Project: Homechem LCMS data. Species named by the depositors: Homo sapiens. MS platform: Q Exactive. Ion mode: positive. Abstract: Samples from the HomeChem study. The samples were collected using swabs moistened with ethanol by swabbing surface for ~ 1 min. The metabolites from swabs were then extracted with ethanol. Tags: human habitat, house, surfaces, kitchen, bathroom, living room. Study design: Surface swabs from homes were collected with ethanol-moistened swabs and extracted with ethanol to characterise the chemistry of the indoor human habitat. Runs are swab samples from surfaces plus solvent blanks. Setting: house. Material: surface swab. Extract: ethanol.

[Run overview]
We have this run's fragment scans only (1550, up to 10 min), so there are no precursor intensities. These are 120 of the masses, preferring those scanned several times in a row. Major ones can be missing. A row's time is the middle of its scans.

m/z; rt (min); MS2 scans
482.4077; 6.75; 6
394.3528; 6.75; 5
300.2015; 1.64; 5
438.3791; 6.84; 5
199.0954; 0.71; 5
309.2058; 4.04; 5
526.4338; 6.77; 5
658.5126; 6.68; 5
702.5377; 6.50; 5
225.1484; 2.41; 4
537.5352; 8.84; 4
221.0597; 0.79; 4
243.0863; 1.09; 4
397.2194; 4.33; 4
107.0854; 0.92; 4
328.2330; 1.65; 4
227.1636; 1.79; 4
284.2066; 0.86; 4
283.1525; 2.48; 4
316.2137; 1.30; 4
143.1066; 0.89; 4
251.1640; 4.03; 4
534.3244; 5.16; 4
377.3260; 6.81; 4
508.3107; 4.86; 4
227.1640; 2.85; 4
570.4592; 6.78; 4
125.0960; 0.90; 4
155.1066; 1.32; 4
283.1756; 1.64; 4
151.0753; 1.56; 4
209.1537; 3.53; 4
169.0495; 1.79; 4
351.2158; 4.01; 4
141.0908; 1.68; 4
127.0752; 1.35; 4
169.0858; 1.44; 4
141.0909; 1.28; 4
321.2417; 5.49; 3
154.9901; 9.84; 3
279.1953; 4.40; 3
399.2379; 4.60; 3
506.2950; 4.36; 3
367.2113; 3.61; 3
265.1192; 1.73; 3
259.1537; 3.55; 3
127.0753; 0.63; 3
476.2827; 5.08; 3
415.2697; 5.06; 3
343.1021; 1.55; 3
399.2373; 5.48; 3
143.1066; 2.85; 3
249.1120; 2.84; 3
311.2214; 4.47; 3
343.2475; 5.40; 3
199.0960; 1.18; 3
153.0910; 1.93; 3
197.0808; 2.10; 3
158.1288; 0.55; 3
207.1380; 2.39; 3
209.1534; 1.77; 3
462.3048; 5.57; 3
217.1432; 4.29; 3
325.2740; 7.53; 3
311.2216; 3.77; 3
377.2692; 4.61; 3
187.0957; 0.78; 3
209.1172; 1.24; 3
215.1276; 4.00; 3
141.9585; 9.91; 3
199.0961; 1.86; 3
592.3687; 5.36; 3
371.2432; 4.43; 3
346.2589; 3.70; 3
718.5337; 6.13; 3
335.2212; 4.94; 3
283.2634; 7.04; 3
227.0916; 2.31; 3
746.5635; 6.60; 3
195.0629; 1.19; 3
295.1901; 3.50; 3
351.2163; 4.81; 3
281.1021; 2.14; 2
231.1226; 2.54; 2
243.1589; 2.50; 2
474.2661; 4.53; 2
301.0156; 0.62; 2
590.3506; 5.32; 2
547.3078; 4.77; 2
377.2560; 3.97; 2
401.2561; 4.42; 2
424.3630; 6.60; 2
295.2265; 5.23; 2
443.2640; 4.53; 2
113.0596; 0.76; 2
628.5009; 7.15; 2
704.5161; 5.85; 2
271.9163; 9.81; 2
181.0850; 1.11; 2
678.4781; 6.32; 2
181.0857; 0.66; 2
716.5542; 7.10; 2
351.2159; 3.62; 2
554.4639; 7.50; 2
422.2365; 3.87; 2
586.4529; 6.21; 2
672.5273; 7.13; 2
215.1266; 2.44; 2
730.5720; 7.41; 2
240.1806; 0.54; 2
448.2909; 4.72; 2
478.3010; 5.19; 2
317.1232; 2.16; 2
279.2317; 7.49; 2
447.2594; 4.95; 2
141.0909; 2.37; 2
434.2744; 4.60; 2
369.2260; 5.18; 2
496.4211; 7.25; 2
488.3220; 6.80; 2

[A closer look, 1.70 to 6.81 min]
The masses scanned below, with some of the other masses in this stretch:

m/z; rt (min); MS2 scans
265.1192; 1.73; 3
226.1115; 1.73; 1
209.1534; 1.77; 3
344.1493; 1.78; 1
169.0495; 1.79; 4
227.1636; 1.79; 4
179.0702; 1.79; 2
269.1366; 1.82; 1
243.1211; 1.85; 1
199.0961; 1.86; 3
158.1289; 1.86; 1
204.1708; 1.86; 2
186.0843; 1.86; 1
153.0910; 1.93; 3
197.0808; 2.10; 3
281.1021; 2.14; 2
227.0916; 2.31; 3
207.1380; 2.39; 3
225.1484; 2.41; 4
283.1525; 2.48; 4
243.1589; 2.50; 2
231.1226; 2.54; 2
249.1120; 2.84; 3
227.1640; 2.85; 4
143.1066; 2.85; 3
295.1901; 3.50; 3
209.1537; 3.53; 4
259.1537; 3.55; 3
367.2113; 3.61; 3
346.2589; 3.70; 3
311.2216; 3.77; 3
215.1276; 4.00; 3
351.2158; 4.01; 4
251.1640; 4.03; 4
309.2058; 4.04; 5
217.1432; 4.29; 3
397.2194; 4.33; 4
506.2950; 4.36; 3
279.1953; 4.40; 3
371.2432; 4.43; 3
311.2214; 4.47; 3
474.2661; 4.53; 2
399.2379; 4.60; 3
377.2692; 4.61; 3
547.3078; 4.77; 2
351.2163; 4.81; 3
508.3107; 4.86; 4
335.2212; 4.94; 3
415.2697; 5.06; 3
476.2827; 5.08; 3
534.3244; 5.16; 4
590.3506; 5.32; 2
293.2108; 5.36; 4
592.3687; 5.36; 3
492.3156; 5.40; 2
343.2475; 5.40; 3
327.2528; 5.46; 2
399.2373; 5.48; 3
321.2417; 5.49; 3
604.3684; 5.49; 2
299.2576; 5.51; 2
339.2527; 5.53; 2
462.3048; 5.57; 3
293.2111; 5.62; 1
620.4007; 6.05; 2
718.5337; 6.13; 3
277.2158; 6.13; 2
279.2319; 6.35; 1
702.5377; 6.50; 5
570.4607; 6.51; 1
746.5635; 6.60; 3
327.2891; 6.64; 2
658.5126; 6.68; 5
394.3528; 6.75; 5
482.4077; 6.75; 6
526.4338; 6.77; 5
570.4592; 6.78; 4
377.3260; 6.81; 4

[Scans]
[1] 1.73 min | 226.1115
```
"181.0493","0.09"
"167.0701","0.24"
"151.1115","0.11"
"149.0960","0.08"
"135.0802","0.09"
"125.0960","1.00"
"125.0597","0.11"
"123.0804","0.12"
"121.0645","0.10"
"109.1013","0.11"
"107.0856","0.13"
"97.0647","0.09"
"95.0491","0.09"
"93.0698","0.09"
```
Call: Low-mass fragments fit 151.1115 C10H15O+, 149.0960 C10H13O+, 109.1013 C8H13+, 107.0856 C8H11+, 93.0698 C7H9+. Formula: undetermined. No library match.

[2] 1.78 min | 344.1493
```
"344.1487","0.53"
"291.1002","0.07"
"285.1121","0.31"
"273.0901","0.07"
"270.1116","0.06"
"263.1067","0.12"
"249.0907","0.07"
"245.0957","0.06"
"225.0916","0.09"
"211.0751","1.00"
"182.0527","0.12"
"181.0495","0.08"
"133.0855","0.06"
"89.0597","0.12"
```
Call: Tentative composition C19H22NO5+.
Peaks:
- 181.0495 C9H9O4+
- 211.0751 C14H11O2+
- 225.0916 C15H13O2+
- 245.0957 C18H13O+
- 249.0907 C17H13O2+
- 263.1067 C18H15O2+
- 270.1116 C16H16NO3+
- 273.0901 C19H13O2+
- 285.1121 C17H17O4+
- 344.1487 precursor

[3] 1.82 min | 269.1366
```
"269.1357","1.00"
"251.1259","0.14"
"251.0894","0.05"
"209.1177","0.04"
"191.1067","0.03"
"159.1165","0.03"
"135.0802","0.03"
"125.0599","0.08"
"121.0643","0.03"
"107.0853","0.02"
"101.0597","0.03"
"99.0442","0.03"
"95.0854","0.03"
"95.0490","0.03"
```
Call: Tentative composition C12H22NaO5+. A better scan would help confirm this.
Peaks:
- 95.0490 C6H7O+
- 95.0854 C7H11+
- 99.0442 C5H7O2+
- 101.0597 C5H9O2+
- 107.0853 C8H11+
- 121.0643 C8H9O+
- 125.0599 C7H9O2+
- 191.1067 C12H15O2+
- 209.1177 C12H17O3+
- 251.1259 C12H20NaO4+
- 269.1357 precursor

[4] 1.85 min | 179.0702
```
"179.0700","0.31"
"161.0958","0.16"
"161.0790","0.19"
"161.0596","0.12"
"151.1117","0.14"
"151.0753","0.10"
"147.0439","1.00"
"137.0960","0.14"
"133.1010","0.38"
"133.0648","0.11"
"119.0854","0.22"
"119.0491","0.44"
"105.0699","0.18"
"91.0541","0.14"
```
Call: Tentatively Methyl 4-hydroxycinnamate, COC(=O)C=Cc1ccc(O)cc1 or a related isomer (C10H10O3, [M+H]+).
Chance of each structure for C10H10O3 [M+H]+:
- Methyl 4-hydroxycinnamate, COC(=O)C=Cc1ccc(O)cc1 (34%)
- Coniferyl aldehyde, COc1cc(C=CC=O)ccc1O (7%)
- other (59%)
Peaks:
- 91.0541 C7H7+
- 105.0699 C8H9+
- 119.0491 C8H7O+
- 133.0648 C9H9O+
- 147.0439 C9H7O2+
- 151.0753 C9H11O2+
- 161.0596 C10H9O2+
- 179.0700 precursor

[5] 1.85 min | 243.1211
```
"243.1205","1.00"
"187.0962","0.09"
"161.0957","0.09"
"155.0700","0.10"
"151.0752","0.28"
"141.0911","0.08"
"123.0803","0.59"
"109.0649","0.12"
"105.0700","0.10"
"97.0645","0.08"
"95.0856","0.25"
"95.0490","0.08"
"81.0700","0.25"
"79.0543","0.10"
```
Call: [M+Na]+ of C11H16N4O; best candidate, uncertain: Lidamidine, CNC(=N)NC(=O)Nc1c(C)cccc1C. A better scan would help confirm this.
Chance of each structure for C11H16N4O [M+Na]+:
- Lidamidine, CNC(=N)NC(=O)Nc1c(C)cccc1C (55%)
- other (45%)
Peaks:
- 79.0543 C6H7+
- 81.0700 C6H9+
- 95.0490 C6H7O+
- 95.0856 C7H11+
- 97.0645 C6H9O+
- 105.0700 C8H9+
- 109.0649 C7H9O+
- 123.0803 C8H11O+
- 155.0700 C9H10NNa+•
- 187.0962 C8H12N4Na+
- 243.1205 precursor

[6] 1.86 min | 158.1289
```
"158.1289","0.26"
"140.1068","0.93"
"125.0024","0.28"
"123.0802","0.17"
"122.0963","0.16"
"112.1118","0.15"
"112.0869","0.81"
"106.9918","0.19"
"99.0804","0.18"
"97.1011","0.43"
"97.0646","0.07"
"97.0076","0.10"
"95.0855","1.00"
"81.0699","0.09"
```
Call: Tentative composition C7H16N3O+.

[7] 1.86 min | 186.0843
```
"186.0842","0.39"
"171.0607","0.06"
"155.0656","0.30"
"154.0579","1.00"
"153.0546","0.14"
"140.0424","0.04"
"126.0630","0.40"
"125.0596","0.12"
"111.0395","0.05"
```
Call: Ion formula C9H13O4+; adduct and structure open. The selected precursor is its M+1 isotope peak.

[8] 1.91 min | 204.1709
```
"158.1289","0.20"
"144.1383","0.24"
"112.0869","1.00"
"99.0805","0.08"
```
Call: Tentative composition C9H22N3O2+.
Chance of each structure for C9H21N3O2 [M+H]+:
- 2-(4,4-diethoxybutyl)guanidine, CCOC(CCCN=C(N)N)OCC (42%)
- other (58%)
Peaks:
- 99.0805 C6H11O+
- 112.0869 C5H10N3+
- 144.1383 C8H18NO+
- 158.1289 C7H16N3O+

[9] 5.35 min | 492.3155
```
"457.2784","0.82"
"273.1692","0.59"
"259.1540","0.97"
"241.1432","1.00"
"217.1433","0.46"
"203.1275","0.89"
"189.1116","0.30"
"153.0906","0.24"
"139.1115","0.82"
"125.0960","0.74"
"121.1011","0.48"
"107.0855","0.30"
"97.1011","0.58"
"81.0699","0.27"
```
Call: Ion C24H46NO9+, likely [M+NH4]+ of C24H42O9; structure open.
Peaks:
- 81.0699 C6H9+
- 97.1011 C7H13+
- 107.0855 C8H11+
- 121.1011 C9H13+
- 139.1115 C9H15O+
- 153.0906 C9H13O2+
- 189.1116 C9H17O4+
- 203.1275 C10H19O4+
- 217.1433 C11H21O4+
- 241.1432 C13H21O4+
- 259.1540 C13H23O5+
- 273.1692 C14H25O5+
- 457.2784 C24H41O8+

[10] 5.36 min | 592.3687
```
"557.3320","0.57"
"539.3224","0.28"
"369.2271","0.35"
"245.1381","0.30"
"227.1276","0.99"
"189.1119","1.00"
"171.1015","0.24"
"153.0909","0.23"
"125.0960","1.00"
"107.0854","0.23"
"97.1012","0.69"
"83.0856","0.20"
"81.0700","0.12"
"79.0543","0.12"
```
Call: Ion C29H54NO11+, likely [M+NH4]+ of C29H50O11; structure open.
Peaks:
- 79.0543 C6H7+
- 81.0700 C6H9+
- 83.0856 C6H11+
- 97.1012 C7H13+
- 107.0854 C8H11+
- 153.0909 C9H13O2+
- 171.1015 C9H15O3+
- 189.1119 C9H17O4+
- 227.1276 C12H19O4+
- 245.1381 C12H21O5+
- 369.2271 C20H33O6+
- 539.3224 C29H47O9+
- 557.3320 C29H49O10+

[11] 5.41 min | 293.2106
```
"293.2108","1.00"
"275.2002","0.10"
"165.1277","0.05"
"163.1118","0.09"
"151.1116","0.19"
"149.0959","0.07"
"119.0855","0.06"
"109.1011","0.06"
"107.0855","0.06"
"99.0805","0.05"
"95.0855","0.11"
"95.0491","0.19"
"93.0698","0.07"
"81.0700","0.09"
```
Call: Ion formula C18H29O3+; adduct and structure open.
Peaks:
- 81.0700 C6H9+
- 93.0698 C7H9+
- 95.0491 C6H7O+
- 95.0855 C7H11+
- 99.0805 C6H11O+
- 107.0855 C8H11+
- 109.1011 C8H13+
- 119.0855 C9H11+
- 149.0959 C10H13O+
- 151.1116 C10H15O+
- 163.1118 C11H15O+
- 165.1277 C11H17O+
- 275.2002 C18H27O2+
- 293.2108 precursor

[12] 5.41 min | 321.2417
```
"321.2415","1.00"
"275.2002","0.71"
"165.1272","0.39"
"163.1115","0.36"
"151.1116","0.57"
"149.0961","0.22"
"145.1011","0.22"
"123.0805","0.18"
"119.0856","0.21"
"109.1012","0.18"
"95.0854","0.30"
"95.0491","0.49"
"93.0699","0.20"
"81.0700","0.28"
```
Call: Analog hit: FA 18:3;O2 | [M+H-H2O]+ | delta +28.0313 | +C2H4. That gives C20H33O3+. Suggests C2H4 more (chain two carbons longer, or two methyls). Treat the relationship as a lead only.
Peaks:
- 81.0700 C6H9+
- 93.0699 C7H9+
- 95.0491 C6H7O+
- 95.0854 C7H11+
- 109.1012 C8H13+
- 119.0856 C9H11+
- 123.0805 C8H11O+
- 145.1011 C11H13+
- 149.0961 C10H13O+
- 151.1116 C10H15O+
- 163.1115 C11H15O+
- 165.1272 C11H17O+
- 275.2002 C18H27O2+
- 321.2415 precursor

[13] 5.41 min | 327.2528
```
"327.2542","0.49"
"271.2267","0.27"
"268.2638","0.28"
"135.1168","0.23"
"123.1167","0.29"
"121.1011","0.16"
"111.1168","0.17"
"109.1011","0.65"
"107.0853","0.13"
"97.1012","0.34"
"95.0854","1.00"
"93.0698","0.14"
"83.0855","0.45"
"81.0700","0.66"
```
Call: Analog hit: FA 18:2;O | [M+H]+ | delta +30.0106 | +CH2O. That gives C19H34O4 ([M+H]+). The link is tentative.
Peaks:
- 81.0700 C6H9+
- 83.0855 C6H11+
- 93.0698 C7H9+
- 95.0854 C7H11+
- 97.1012 C7H13+
- 107.0853 C8H11+
- 109.1011 C8H13+
- 111.1168 C8H15+
- 121.1011 C9H13+
- 123.1167 C9H15+
- 135.1168 C10H15+
- 327.2542 precursor

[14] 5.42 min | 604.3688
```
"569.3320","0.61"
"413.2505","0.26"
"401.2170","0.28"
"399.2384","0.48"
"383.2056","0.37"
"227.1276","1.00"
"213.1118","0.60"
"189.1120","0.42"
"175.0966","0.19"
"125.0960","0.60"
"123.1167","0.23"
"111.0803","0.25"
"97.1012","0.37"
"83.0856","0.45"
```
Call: Ion C30H54NO11+, likely [M+NH4]+ of C30H50O11; structure open. Class: Glycerolipids.
Peaks:
- 83.0856 C6H11+
- 97.1012 C7H13+
- 111.0803 C7H11O+
- 123.1167 C9H15+
- 175.0966 C8H15O4+
- 189.1120 C9H17O4+
- 213.1118 C11H17O4+
- 227.1276 C12H19O4+
- 383.2056 C20H31O7+
- 399.2384 C21H35O7+
- 401.2170 C20H33O8+
- 569.3320 C30H49O10+

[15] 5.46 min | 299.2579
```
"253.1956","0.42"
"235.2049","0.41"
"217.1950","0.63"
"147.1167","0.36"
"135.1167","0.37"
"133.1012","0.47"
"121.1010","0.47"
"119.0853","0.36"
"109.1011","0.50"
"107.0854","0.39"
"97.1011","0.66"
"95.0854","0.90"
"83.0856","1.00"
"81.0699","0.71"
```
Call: Ion formula C18H35O3+; adduct and structure open.
Peaks:
- 81.0699 C6H9+
- 83.0856 C6H11+
- 95.0854 C7H11+
- 97.1011 C7H13+
- 107.0854 C8H11+
- 109.1011 C8H13+
- 119.0853 C9H11+
- 121.1010 C9H13+
- 133.1012 C10H13+
- 135.1167 C10H15+
- 147.1167 C11H15+
- 217.1950 C16H25+
- 235.2049 C16H27O+

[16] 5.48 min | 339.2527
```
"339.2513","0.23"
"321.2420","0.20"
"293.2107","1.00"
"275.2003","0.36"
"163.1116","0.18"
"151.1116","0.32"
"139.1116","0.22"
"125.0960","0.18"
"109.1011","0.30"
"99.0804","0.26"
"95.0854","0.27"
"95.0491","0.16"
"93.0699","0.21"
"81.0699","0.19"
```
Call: A weak lead: FA 18:3;O2 ethyl ester, C20H34O4, [M+H]+.
Peaks:
- 81.0699 C6H9+
- 93.0699 C7H9+
- 95.0491 C6H7O+
- 95.0854 C7H11+
- 99.0804 C6H11O+
- 109.1011 C8H13+
- 139.1116 C9H15O+
- 151.1116 C10H15O+
- 163.1116 C11H15O+
- 275.2003 C18H27O2+
- 293.2107 C18H29O3+
- 321.2420 C20H33O3+
- 339.2513 precursor

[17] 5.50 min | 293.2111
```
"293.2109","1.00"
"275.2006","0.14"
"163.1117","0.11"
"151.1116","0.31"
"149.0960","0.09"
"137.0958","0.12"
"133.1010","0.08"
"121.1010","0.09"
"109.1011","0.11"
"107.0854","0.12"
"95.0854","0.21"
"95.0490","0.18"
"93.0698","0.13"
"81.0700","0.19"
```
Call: Ion formula C18H29O3+; adduct and structure open.
Peaks:
- 81.0700 C6H9+
- 93.0698 C7H9+
- 95.0490 C6H7O+
- 95.0854 C7H11+
- 107.0854 C8H11+
- 109.1011 C8H13+
- 121.1010 C9H13+
- 133.1010 C10H13+
- 137.0958 C9H13O+
- 149.0960 C10H13O+
- 151.1116 C10H15O+
- 163.1117 C11H15O+
- 275.2006 C18H27O2+
- 293.2109 precursor

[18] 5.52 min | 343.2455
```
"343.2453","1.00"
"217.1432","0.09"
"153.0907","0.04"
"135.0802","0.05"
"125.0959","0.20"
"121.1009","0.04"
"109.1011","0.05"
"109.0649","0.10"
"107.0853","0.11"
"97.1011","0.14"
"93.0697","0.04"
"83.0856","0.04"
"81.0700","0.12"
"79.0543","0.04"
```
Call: Ion C17H36NaO5+, likely [M+Na]+ of C17H36O5; structure open. Class: Organooxygen compounds. This ion alone may not settle the call.
Peaks:
- 79.0543 C6H7+
- 81.0700 C6H9+
- 83.0856 C6H11+
- 93.0697 C7H9+
- 97.1011 C7H13+
- 107.0853 C8H11+
- 109.0649 C7H9O+
- 109.1011 C8H13+
- 121.1009 C9H13+
- 153.0907 C9H13O2+
- 217.1432 C11H21O4+
- 343.2453 precursor

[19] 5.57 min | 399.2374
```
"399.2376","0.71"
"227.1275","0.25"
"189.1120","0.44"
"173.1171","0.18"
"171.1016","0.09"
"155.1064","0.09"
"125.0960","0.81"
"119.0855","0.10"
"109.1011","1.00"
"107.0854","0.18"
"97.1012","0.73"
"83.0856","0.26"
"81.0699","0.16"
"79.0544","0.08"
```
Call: Ion formula C21H35O7+; adduct and structure open. Possibly formed in the source.
Peaks:
- 79.0544 C6H7+
- 81.0699 C6H9+
- 83.0856 C6H11+
- 97.1012 C7H13+
- 107.0854 C8H11+
- 109.1011 C8H13+
- 119.0855 C9H11+
- 155.1064 C9H15O2+
- 171.1016 C9H15O3+
- 173.1171 C9H17O3+
- 189.1120 C9H17O4+
- 227.1275 C12H19O4+
- 399.2376 precursor

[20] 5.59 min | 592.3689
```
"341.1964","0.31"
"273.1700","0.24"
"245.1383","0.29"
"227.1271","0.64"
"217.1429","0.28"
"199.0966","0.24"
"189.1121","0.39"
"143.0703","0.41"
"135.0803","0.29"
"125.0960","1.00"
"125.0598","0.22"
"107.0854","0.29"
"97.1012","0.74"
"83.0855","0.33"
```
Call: Ion C29H54NO11+, likely [M+NH4]+ of C29H50O11; structure open.
Peaks:
- 83.0855 C6H11+
- 97.1012 C7H13+
- 107.0854 C8H11+
- 125.0598 C7H9O2+
- 143.0703 C7H11O3+
- 189.1121 C9H17O4+
- 199.0966 C10H15O4+
- 217.1429 C11H21O4+
- 227.1271 C12H19O4+
- 245.1383 C12H21O5+
- 273.1700 C14H25O5+
- 341.1964 C18H29O6+

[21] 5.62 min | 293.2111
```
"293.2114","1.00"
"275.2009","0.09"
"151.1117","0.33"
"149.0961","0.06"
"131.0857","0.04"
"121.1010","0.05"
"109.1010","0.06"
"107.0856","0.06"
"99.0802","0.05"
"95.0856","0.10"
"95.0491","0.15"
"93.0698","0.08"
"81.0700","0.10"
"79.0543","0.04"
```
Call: Ion formula C18H29O3+; adduct and structure open.
Peaks:
- 79.0543 C6H7+
- 81.0700 C6H9+
- 93.0698 C7H9+
- 95.0491 C6H7O+
- 95.0856 C7H11+
- 99.0802 C6H11O+
- 107.0856 C8H11+
- 109.1010 C8H13+
- 121.1010 C9H13+
- 131.0857 C10H11+
- 149.0961 C10H13O+
- 151.1117 C10H15O+
- 275.2009 C18H27O2+
- 293.2114 precursor

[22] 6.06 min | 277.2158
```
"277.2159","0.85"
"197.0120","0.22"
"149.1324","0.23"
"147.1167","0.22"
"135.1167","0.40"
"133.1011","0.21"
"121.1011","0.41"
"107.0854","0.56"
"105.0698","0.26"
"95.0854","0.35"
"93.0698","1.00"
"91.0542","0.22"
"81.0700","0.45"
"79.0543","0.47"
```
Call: Ion formula C18H29O2+; adduct and structure open. Possibly formed in the source.
Peaks:
- 79.0543 C6H7+
- 81.0700 C6H9+
- 91.0542 C7H7+
- 93.0698 C7H9+
- 95.0854 C7H11+
- 105.0698 C8H9+
- 107.0854 C8H11+
- 121.1011 C9H13+
- 133.1011 C10H13+
- 135.1167 C10H15+
- 147.1167 C11H15+
- 149.1324 C11H17+
- 277.2159 precursor

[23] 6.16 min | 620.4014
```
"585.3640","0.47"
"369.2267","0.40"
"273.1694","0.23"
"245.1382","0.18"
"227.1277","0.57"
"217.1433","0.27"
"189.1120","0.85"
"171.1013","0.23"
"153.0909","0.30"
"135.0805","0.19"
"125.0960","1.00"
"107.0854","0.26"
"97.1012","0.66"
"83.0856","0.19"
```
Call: Ion C31H58NO11+, likely [M+NH4]+ of C31H54O11; structure open.
Peaks:
- 83.0856 C6H11+
- 97.1012 C7H13+
- 107.0854 C8H11+
- 153.0909 C9H13O2+
- 171.1013 C9H15O3+
- 189.1120 C9H17O4+
- 217.1433 C11H21O4+
- 227.1277 C12H19O4+
- 245.1382 C12H21O5+
- 273.1694 C14H25O5+
- 369.2267 C20H33O6+
- 585.3640 C31H53O10+

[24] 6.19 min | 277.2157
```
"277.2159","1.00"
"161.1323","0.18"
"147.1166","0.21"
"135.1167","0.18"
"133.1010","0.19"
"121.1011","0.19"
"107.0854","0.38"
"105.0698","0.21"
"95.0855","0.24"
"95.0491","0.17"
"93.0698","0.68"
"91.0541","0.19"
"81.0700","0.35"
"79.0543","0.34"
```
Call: Ion formula C18H29O2+; adduct and structure open.
Peaks:
- 79.0543 C6H7+
- 81.0700 C6H9+
- 91.0541 C7H7+
- 93.0698 C7H9+
- 95.0491 C6H7O+
- 95.0855 C7H11+
- 105.0698 C8H9+
- 107.0854 C8H11+
- 121.1011 C9H13+
- 133.1010 C10H13+
- 135.1167 C10H15+
- 147.1166 C11H15+
- 161.1323 C12H17+
- 277.2159 precursor

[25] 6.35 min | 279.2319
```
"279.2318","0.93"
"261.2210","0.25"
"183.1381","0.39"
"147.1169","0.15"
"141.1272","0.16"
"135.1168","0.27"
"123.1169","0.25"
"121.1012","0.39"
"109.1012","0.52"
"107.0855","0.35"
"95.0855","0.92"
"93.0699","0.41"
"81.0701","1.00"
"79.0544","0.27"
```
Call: Ion formula C18H31O2+; adduct and structure open. Class: Fatty Acyls.
Peaks:
- 79.0544 C6H7+
- 81.0701 C6H9+
- 93.0699 C7H9+
- 95.0855 C7H11+
- 107.0855 C8H11+
- 109.1012 C8H13+
- 121.1012 C9H13+
- 123.1169 C9H15+
- 135.1168 C10H15+
- 141.1272 C9H17O+
- 147.1169 C11H15+
- 183.1381 C11H19O2+
- 261.2210 C18H29O+
- 279.2318 precursor

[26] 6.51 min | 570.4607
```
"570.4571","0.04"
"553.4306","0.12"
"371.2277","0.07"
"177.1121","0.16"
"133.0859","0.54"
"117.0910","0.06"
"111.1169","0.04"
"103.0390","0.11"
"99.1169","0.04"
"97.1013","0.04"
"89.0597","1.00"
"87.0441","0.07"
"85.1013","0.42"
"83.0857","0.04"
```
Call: Ion C29H64NO9+, likely [M+NH4]+ of C29H60O9; structure open. Class: Organooxygen compounds.
Peaks:
- 85.1013 C6H13+
- 87.0441 C4H7O2+
- 89.0597 C4H9O2+
- 103.0390 C4H7O3+
- 111.1169 C8H15+
- 117.0910 C6H13O2+
- 133.0859 C6H13O3+
- 177.1121 C8H17O4+
- 371.2277 C16H35O9+
- 553.4306 C29H61O9+
- 570.4571 precursor

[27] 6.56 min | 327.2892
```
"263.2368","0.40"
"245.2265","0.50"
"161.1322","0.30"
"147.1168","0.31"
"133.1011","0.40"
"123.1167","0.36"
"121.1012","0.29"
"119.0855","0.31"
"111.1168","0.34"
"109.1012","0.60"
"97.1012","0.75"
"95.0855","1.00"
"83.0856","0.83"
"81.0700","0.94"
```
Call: Ion formula C20H39O3+; adduct and structure open. Class: Fatty Acyls.
Peaks:
- 81.0700 C6H9+
- 83.0856 C6H11+
- 95.0855 C7H11+
- 97.1012 C7H13+
- 109.1012 C8H13+
- 111.1168 C8H15+
- 119.0855 C9H11+
- 121.1012 C9H13+
- 123.1167 C9H15+
- 133.1011 C10H13+
- 147.1168 C11H15+
- 161.1322 C12H17+
- 245.2265 C18H29+
- 263.2368 C18H31O+

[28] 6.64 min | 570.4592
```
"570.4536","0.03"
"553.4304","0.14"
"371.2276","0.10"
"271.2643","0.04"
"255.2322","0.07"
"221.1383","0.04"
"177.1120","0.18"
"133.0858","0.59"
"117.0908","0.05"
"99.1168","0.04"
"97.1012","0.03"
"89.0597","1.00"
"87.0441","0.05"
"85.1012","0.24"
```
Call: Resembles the [M+NH4]+ spectrum of Polidocanol (CCCCCCCCCCCCOCCOCCOCCOCCOCCOCCOCCOCCOCCO, m/z 600.4681); the precursor differs by -CH2O. So [M+NH4]+ of C29H60O9. The scaffold is a hypothesis.
Peaks:
- 85.1012 C6H13+
- 87.0441 C4H7O2+
- 89.0597 C4H9O2+
- 97.1012 C7H13+
- 99.1168 C7H15+
- 117.0908 C6H13O2+
- 133.0858 C6H13O3+
- 177.1120 C8H17O4+
- 221.1383 C10H21O5+
- 371.2276 C16H35O9+
- 553.4304 C29H61O9+
- 570.4536 precursor

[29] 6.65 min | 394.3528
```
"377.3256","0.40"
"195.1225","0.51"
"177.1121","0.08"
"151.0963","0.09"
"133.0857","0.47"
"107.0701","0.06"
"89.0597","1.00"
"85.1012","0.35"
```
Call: Ion C21H48NO5+, likely [M+NH4]+ of C21H44O5; structure open. Class: Organooxygen compounds.
Chance of each structure for C21H44O5 [M+NH4]+:
- 2-[2-[2-(2-tridecoxyethoxy)ethoxy]ethoxy]ethanol, CCCCCCCCCCCCCOCCOCCOCCOCCO (13%)
- 2-[2-[2-(2-tridecan-7-yloxyethoxy)ethoxy]ethoxy]ethanol, CCCCCCC(CCCCCC)OCCOCCOCCOCCO (6%)
- CCCCCCCCCCCC(C)OCCOCCOCCOCCO (in silico) (4%)
- other (77%)
Peaks:
- 85.1012 C6H13+
- 107.0701 C4H11O3+
- 151.0963 C6H15O4+
- 195.1225 C8H19O5+
- 377.3256 C21H45O5+

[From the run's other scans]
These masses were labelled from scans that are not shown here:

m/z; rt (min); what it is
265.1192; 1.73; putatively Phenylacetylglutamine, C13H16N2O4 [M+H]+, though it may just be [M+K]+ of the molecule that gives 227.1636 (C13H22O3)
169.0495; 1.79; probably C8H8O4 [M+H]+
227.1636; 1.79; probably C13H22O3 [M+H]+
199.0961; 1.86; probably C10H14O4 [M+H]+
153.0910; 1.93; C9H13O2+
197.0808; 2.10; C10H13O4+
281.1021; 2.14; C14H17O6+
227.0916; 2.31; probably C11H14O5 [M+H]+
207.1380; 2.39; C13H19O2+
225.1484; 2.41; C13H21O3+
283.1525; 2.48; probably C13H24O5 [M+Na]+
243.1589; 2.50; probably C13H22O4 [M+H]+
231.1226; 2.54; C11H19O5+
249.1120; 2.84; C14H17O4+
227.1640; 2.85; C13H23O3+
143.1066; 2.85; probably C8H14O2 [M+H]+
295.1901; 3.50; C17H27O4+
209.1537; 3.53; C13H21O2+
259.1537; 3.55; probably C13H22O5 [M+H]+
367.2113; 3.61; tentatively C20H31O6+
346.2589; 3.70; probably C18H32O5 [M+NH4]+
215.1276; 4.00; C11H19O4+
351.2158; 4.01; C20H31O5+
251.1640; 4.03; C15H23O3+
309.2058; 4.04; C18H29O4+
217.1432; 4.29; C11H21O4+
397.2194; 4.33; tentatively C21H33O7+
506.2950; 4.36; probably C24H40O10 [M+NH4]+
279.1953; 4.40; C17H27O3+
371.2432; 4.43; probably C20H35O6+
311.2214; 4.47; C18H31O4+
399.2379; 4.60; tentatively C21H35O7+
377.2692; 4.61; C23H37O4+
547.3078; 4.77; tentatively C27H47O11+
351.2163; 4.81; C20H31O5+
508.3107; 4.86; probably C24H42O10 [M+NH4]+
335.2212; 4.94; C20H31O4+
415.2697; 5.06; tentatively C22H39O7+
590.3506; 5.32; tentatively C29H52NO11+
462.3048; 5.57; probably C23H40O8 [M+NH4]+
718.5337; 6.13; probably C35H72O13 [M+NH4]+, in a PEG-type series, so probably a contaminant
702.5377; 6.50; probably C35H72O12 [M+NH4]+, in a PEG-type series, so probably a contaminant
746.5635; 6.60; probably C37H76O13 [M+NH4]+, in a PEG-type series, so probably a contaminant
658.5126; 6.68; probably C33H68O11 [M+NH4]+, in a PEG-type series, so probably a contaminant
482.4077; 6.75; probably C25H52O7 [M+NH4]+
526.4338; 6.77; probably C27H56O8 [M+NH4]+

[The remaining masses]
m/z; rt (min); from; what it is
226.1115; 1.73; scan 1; unknown
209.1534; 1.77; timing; probably [M+H-H2O]+ of the molecule that gives 227.1636 (C13H22O3)
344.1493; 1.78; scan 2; tentatively C19H22NO5+
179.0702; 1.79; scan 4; tentatively Methyl 4-hydroxycinnamate or an isomer, C10H10O3 [M+H]+
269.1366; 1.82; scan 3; tentatively C12H22NaO5+
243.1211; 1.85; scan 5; tentatively Lidamidine, C11H16N4O [M+Na]+
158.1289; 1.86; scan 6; tentatively C7H16N3O+
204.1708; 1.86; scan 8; tentatively C9H22N3O2+
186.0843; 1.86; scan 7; perhaps an isotope peak of C9H13O4+
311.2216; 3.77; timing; probably [M+H-H2O]+ of the molecule that gives 346.2589 (C18H32O5)
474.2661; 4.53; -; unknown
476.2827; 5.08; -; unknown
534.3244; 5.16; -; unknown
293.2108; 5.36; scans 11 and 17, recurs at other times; C18H29O3+ (perhaps background, or a peak's tail)
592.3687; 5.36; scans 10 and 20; probably C29H50O11 [M+NH4]+
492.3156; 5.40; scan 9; probably C24H42O9 [M+NH4]+
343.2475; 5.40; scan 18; probably C17H36O5 [M+Na]+
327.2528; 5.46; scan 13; probably C19H34O4 [M+H]+
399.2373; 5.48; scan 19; C21H35O7+
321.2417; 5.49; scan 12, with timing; probably [M+H-H2O]+ of the molecule that gives 339.2527 (tentatively FA 18:3;O2 ethyl ester)
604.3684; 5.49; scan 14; probably C30H50O11 [M+NH4]+
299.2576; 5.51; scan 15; C18H35O3+
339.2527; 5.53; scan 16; tentatively FA 18:3;O2 ethyl ester, C20H34O4 [M+H]+
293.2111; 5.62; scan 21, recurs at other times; C18H29O3+ (perhaps background, or a peak's tail)
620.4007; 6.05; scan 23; probably C31H54O11 [M+NH4]+
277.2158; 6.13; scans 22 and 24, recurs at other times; C18H29O2+ (perhaps background, or a peak's tail)
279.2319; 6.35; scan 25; C18H31O2+
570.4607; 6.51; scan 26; probably C29H60O9 [M+NH4]+
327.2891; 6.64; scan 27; C20H39O3+
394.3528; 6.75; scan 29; probably C21H44O5 [M+NH4]+
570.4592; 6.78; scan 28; probably C29H60O9 [M+NH4]+
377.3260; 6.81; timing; probably [M+H]+ of the molecule that gives 394.3528 (C21H44O5)

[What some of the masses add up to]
- At 1.79 min, 2 masses probably come from one molecule, C13H22O3: 227.1636 [M+H]+ and 209.1534 [M+H-H2O]+.
- At 3.70 min, 2 masses probably come from one molecule, C18H32O5: 346.2589 [M+NH4]+ and 311.2216 [M+H-H2O]+.
- At 5.53 min, 2 masses probably come from one molecule, tentatively FA 18:3;O2 ethyl ester (C20H34O4): 339.2527 [M+H]+ and 321.2417 [M+H-H2O]+.
- At 6.75 min, 2 masses probably come from one molecule, C21H44O5: 394.3528 [M+NH4]+ and 377.3260 [M+H]+.